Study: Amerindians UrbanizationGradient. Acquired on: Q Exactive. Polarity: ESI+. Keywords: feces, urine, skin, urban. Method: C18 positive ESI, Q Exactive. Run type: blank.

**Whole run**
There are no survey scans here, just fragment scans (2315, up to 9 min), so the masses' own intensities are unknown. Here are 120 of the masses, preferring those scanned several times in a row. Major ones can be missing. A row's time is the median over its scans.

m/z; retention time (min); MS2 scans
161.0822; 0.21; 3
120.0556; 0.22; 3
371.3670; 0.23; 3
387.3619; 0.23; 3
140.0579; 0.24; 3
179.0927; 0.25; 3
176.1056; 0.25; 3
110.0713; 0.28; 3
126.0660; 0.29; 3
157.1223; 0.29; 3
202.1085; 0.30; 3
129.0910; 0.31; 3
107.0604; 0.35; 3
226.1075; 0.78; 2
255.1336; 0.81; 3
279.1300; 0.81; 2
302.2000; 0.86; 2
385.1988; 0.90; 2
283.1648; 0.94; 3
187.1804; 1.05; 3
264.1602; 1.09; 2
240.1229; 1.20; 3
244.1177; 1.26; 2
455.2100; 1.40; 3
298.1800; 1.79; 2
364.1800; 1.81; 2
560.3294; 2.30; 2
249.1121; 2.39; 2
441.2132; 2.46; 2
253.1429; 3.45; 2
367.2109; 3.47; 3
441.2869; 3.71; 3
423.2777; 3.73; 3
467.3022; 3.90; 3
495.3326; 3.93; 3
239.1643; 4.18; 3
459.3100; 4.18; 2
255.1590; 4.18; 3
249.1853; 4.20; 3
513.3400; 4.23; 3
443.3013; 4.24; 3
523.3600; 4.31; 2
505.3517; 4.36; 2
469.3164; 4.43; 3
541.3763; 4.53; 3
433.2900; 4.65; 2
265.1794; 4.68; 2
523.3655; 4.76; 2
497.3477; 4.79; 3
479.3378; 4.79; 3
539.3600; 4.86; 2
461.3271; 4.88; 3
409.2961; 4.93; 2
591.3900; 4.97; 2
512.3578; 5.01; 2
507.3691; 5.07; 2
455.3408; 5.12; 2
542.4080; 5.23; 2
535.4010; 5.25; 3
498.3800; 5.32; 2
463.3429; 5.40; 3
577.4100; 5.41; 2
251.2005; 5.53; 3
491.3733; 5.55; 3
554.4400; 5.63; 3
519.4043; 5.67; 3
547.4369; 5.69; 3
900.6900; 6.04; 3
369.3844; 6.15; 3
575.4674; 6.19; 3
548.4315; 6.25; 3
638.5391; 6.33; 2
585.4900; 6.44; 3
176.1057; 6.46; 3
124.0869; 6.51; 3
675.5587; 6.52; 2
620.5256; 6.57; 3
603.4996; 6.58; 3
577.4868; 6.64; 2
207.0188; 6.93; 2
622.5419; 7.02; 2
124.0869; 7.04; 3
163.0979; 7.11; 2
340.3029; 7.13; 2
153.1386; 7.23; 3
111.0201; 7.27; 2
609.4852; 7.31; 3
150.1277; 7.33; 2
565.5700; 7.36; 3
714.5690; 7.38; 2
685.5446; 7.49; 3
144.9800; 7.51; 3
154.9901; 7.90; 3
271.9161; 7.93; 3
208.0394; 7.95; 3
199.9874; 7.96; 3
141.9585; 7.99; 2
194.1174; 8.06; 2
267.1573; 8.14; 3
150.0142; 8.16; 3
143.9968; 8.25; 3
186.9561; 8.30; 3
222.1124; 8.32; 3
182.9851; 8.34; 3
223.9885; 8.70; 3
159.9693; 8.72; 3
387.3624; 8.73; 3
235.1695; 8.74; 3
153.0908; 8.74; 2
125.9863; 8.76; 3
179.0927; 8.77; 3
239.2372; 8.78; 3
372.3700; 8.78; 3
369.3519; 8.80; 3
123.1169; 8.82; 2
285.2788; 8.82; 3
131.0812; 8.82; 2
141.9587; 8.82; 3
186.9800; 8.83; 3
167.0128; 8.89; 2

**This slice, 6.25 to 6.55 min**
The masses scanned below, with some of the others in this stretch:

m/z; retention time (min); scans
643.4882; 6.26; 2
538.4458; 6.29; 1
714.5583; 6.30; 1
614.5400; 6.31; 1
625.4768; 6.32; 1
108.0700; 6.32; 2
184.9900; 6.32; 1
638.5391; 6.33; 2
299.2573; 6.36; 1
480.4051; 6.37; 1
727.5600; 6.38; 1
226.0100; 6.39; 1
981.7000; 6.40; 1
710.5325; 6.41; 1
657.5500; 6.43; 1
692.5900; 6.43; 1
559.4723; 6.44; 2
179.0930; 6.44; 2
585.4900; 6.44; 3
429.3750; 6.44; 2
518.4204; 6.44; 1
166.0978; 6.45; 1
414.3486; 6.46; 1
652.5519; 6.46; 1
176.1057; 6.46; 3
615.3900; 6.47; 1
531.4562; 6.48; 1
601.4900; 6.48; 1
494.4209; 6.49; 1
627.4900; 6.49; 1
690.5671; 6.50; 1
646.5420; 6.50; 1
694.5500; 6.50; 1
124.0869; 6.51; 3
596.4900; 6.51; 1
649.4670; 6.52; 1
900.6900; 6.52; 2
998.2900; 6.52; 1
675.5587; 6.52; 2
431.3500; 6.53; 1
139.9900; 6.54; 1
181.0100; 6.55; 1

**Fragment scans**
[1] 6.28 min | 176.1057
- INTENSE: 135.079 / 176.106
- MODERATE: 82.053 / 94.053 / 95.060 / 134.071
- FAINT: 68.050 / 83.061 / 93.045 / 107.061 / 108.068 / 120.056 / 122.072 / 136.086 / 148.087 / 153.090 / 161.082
Tentative composition C11H14NO+. The call may need more than this one scan.

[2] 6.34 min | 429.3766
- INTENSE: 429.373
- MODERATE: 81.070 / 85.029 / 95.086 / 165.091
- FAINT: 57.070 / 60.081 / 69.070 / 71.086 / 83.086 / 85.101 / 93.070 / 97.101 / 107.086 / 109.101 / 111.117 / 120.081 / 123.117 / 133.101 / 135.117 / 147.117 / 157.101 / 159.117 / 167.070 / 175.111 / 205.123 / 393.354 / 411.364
Fragments with one fitting formula: 159.117 C12H15+, 157.101 C12H13+, 147.117 C11H15+, 135.117 C10H15+, 123.117 C9H15+, 120.081 C8H10N+, 111.117 C8H15+, 109.101 C8H13+, 107.086 C8H11+, 97.101 C7H13+, 95.086 C7H11+, 93.070 C7H9+, 85.101 C6H13+, 85.029 C4H5O2+, 83.086 C6H11+, 81.070 C6H9+, 71.086 C5H11+, 69.070 C5H9+, 60.081 C3H10N+, 57.070 C4H9+.

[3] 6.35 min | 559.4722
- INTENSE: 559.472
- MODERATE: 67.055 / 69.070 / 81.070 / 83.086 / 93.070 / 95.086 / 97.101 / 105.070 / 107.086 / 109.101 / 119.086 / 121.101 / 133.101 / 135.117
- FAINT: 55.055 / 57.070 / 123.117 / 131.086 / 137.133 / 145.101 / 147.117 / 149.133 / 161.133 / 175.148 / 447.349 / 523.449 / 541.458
Ranked ion formulas (unconfirmed): C36H63O4+, score 0.80. If right, neutral C36H62O4, [M+H]+. Assuming C36H63O4+: assigned ions: 523.449 C36H59O2+, 447.349 C28H47O4+, 175.148 C13H19+, 161.133 C12H17+, 149.133 C11H17+, 147.117 C11H15+, 145.101 C11H13+, 137.133 C10H17+, 135.117 C10H15+, 131.086 C10H11+, 123.117 C9H15+, 119.086 C9H11+, 109.101 C8H13+, 107.086 C8H11+, 105.070 C8H9+, 97.101 C7H13+, 95.086 C7H11+, 93.070 C7H9+, 83.086 C6H11+, 81.070 C6H9+, 69.070 C5H9+, 67.055 C5H7+, 57.070 C4H9+, 55.055 C4H7+.

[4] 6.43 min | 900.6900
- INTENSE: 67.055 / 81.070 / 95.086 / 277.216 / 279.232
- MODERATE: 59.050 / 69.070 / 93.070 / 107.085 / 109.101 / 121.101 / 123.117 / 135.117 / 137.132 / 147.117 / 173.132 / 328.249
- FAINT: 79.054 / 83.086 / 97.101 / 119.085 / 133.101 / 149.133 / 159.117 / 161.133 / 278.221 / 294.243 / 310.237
Fragments with one fitting formula: 161.133 C12H17+, 159.117 C12H15+, 149.133 C11H17+, 147.117 C11H15+, 137.132 C10H17+, 135.117 C10H15+, 123.117 C9H15+, 119.085 C9H11+, 109.101 C8H13+, 107.085 C8H11+, 97.101 C7H13+, 95.086 C7H11+, 93.070 C7H9+, 83.086 C6H11+, 81.070 C6H9+, 79.054 C6H7+, 69.070 C5H9+, 67.055 C5H7+, 59.050 C3H7O+.

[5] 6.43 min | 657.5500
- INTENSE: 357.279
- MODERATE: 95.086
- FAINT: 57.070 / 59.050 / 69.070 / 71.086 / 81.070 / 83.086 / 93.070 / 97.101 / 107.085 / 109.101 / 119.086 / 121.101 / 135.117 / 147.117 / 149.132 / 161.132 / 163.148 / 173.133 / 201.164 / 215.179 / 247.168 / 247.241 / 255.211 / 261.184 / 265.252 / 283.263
Tentative composition C42H73O5+. This ion alone may not settle the call. (p = 0.60).
Peak formulas, by exact mass: 357.279 C24H37O2+; 283.263 C18H35O2+; 265.252 C18H33O+; 261.184 C17H25O2+; 255.211 C19H27+; 247.241 C18H31+; 247.168 C16H23O2+; 215.179 C16H23+; 201.164 C15H21+; 173.133 C13H17+; 163.148 C12H19+; 161.132 C12H17+; 149.132 C11H17+; 147.117 C11H15+; 135.117 C10H15+; 119.086 C9H11+; 109.101 C8H13+; 107.085 C8H11+; 97.101 C7H13+; 95.086 C7H11+; 93.070 C7H9+; 83.086 C6H11+; 81.070 C6H9+; 71.086 C5H11+; 69.070 C5H9+; 59.050 C3H7O+; 57.070 C4H9+

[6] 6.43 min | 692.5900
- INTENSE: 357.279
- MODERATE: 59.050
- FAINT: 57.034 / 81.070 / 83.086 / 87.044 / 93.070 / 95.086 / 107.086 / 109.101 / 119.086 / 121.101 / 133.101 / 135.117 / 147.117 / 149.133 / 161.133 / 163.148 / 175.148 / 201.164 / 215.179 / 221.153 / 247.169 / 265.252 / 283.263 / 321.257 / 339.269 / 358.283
Fragments with one fitting formula: 161.133 C12H17+, 149.133 C11H17+, 147.117 C11H15+, 135.117 C10H15+, 109.101 C8H13+, 107.086 C8H11+, 95.086 C7H11+, 87.044 C4H7O2+, 83.086 C6H11+, 81.070 C6H9+, 59.050 C3H7O+, 57.034 C3H5O+.

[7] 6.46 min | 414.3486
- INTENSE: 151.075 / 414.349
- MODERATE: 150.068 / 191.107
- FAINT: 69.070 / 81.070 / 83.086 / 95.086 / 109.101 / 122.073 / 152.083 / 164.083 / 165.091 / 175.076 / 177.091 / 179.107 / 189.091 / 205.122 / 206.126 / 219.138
Ranked ion formulas (unconfirmed): C24H49NO2P+, score 0.16.

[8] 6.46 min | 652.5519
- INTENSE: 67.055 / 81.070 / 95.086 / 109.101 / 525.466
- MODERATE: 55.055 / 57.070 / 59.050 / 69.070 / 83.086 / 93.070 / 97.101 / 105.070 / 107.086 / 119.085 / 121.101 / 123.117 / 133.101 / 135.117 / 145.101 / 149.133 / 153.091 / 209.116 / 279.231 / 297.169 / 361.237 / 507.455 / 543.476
Tentative composition C39H74NO6+. The call may need more than this one scan. (p = 0.67).
Peak formulas, by exact mass: 543.476 C36H63O3+; 525.466 C36H61O2+; 507.455 C36H59O+; 297.169 C16H25O5+; 279.231 C18H31O2+; 209.116 C12H17O3+; 153.091 C9H13O2+; 149.133 C11H17+; 145.101 C11H13+; 135.117 C10H15+; 123.117 C9H15+; 119.085 C9H11+; 109.101 C8H13+; 107.086 C8H11+; 105.070 C8H9+; 97.101 C7H13+; 95.086 C7H11+; 93.070 C7H9+; 83.086 C6H11+; 81.070 C6H9+; 69.070 C5H9+; 67.055 C5H7+; 59.050 C3H7O+; 57.070 C4H9+; 55.055 C4H7+

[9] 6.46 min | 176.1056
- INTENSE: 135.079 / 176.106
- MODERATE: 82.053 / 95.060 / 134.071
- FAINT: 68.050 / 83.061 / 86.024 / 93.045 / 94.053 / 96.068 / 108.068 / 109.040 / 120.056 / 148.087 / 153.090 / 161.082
No confident match or formula.

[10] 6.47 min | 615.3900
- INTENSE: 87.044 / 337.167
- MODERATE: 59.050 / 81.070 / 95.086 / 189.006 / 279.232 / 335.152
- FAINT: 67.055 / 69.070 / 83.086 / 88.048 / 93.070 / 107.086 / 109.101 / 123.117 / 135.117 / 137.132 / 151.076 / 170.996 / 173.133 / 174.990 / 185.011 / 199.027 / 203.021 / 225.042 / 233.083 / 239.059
Fragments with one fitting formula: 173.133 C13H17+, 137.132 C10H17+, 135.117 C10H15+, 123.117 C9H15+, 109.101 C8H13+, 107.086 C8H11+, 95.086 C7H11+, 93.070 C7H9+, 87.044 C4H7O2+, 83.086 C6H11+, 81.070 C6H9+, 69.070 C5H9+, 67.055 C5H7+, 59.050 C3H7O+. Ranked ion formulas (unconfirmed): C33H59O8S+, score 0.16.

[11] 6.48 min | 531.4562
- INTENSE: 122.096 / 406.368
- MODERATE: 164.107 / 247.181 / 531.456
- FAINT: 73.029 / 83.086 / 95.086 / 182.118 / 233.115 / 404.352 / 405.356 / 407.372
Fragments with one fitting formula: 122.096 C8H12N+, 73.029 C3H5O2+.

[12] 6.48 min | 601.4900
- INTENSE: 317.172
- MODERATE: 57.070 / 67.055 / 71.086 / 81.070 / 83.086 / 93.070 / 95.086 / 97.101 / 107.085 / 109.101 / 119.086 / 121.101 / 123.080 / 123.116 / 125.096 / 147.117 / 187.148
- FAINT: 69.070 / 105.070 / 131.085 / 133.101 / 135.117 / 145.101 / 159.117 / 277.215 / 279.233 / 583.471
Fragments with one fitting formula: 159.117 C12H15+, 147.117 C11H15+, 145.101 C11H13+, 135.117 C10H15+, 131.085 C10H11+, 123.116 C9H15+, 119.086 C9H11+, 109.101 C8H13+, 107.085 C8H11+, 105.070 C8H9+, 97.101 C7H13+, 95.086 C7H11+, 93.070 C7H9+, 83.086 C6H11+, 81.070 C6H9+, 71.086 C5H11+, 69.070 C5H9+, 67.055 C5H7+, 57.070 C4H9+.

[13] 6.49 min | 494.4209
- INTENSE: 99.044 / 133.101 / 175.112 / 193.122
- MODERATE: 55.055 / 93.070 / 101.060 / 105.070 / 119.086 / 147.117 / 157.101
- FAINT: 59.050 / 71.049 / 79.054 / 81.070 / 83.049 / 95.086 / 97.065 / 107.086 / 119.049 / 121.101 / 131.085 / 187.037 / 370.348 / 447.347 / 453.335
Likely formula C30H52O4 ([M+NH4]+, ion C30H56NO4+). (p = 0.81).
Peak formulas, by exact mass: 193.122 C12H17O2+; 175.112 C12H15O+; 157.101 C12H13+; 147.117 C11H15+; 119.086 C9H11+; 105.070 C8H9+; 101.060 C5H9O2+; 99.044 C5H7O2+; 93.070 C7H9+; 83.049 C5H7O+; 79.054 C6H7+; 59.050 C3H7O+; 55.055 C4H7+

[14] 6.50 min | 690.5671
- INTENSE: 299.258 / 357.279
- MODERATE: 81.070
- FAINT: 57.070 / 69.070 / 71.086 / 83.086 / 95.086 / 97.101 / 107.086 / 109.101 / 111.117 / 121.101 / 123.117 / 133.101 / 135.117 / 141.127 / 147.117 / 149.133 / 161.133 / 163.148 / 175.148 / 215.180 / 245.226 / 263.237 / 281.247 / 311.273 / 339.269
Likely formula C42H72O6 ([M+NH4]+, ion C42H76NO6+). (p = 0.75).
Peak formulas, by exact mass: 357.279 C24H37O2+; 339.269 C24H35O+; 311.273 C23H35+; 299.258 C18H35O3+; 281.247 C18H33O2+; 263.237 C18H31O+; 245.226 C18H29+; 215.180 C16H23+; 175.148 C13H19+; 163.148 C12H19+; 161.133 C12H17+; 149.133 C11H17+; 147.117 C11H15+; 141.127 C9H17O+; 135.117 C10H15+; 123.117 C9H15+; 111.117 C8H15+; 109.101 C8H13+; 107.086 C8H11+; 97.101 C7H13+; 95.086 C7H11+; 83.086 C6H11+; 81.070 C6H9+; 71.086 C5H11+; 69.070 C5H9+; 57.070 C4H9+

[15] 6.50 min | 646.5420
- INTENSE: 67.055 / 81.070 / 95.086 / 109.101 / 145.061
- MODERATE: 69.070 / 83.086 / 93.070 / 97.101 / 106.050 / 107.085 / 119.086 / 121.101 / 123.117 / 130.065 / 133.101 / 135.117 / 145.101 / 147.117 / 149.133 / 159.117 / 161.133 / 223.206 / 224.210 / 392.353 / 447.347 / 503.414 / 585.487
Tentative composition C40H72NO5+. This scan alone may not settle the call. (p = 0.61).
Peak formulas, by exact mass: 585.487 C38H65O4+ (C2H7NO lost); 447.347 C28H47O4+; 392.353 C25H46NO2+; 223.206 C15H27O+; 161.133 C12H17+; 159.117 C12H15+; 149.133 C11H17+; 147.117 C11H15+; 145.101 C11H13+; 135.117 C10H15+; 123.117 C9H15+; 119.086 C9H11+; 109.101 C8H13+; 107.085 C8H11+; 97.101 C7H13+; 95.086 C7H11+; 93.070 C7H9+; 83.086 C6H11+; 81.070 C6H9+; 69.070 C5H9+; 67.055 C5H7+

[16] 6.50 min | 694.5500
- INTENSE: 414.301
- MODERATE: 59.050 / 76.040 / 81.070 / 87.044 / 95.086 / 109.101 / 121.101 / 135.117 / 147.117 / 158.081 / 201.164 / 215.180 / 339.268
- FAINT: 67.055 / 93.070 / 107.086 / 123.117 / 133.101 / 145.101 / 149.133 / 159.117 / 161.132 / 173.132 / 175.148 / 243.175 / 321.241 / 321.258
Fragments with one fitting formula: 173.132 C13H17+, 161.132 C12H17+, 159.117 C12H15+, 149.133 C11H17+, 147.117 C11H15+, 145.101 C11H13+, 135.117 C10H15+, 123.117 C9H15+, 109.101 C8H13+, 107.086 C8H11+, 95.086 C7H11+, 93.070 C7H9+, 87.044 C4H7O2+, 81.070 C6H9+, 76.040 C2H6NO2+, 67.055 C5H7+, 59.050 C3H7O+.

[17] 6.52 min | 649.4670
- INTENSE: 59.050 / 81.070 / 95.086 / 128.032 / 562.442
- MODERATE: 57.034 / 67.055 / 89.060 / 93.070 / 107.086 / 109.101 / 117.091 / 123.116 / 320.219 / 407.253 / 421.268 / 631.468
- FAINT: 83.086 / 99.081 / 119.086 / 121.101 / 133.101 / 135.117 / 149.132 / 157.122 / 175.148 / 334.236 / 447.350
Tentative composition C36H66NaO8+.
Peak formulas, by exact mass: 447.350 C28H47O4+; 175.148 C13H19+; 157.122 C9H17O2+; 149.132 C11H17+; 135.117 C10H15+; 123.116 C9H15+; 119.086 C9H11+; 117.091 C6H13O2+; 109.101 C8H13+; 107.086 C8H11+; 99.081 C6H11O+; 95.086 C7H11+; 93.070 C7H9+; 83.086 C6H11+; 81.070 C6H9+; 67.055 C5H7+; 59.050 C3H7O+; 57.034 C3H5O+

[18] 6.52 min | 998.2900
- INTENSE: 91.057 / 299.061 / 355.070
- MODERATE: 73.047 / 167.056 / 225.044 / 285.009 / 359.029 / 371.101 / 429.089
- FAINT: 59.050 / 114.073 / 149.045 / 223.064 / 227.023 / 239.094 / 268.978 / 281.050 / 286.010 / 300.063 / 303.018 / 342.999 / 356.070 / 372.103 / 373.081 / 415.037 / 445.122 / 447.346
Likely siloxane background ion. (p = 0.95)

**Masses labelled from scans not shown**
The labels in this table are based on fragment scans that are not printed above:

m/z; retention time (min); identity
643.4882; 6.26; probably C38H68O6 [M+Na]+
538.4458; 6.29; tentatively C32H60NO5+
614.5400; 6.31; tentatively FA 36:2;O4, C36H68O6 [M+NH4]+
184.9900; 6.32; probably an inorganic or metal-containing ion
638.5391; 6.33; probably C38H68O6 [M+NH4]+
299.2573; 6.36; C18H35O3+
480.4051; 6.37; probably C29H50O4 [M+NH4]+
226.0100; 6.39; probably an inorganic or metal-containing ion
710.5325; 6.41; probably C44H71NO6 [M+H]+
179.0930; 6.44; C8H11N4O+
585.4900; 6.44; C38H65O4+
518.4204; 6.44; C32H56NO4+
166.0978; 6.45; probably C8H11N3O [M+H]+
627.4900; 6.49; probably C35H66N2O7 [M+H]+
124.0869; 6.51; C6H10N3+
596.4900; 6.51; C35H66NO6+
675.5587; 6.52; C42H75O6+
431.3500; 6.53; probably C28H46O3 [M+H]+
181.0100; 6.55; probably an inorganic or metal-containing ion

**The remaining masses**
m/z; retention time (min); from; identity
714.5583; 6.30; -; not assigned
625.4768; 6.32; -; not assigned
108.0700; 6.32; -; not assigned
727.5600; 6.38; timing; probably [M+NH4]+ of the molecule that gives 710.5325 (C44H71NO6)
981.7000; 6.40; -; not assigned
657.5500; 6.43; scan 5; tentatively C42H73O5+
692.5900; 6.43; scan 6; not assigned
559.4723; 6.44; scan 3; not assigned
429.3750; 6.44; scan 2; not assigned
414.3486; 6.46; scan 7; not assigned
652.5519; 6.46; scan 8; tentatively C39H74NO6+
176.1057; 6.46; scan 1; tentatively C11H14NO+
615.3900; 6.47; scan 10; not assigned
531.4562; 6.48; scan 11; not assigned
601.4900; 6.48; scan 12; not assigned
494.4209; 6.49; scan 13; probably C30H52O4 [M+NH4]+
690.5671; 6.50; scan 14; probably C42H72O6 [M+NH4]+
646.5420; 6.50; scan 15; tentatively C40H72NO5+
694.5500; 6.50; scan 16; not assigned
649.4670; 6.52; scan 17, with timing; tentatively C36H66NaO8+, though it may just be [M+Na]+ of the molecule that gives 627.4900 (C35H66N2O7)
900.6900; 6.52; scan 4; not assigned
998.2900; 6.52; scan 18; probably a siloxane background ion
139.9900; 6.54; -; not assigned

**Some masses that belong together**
- At 6.41 min, 2 masses probably come from one molecule, C44H71NO6: 710.5325 [M+H]+ and 727.5600 [M+NH4]+.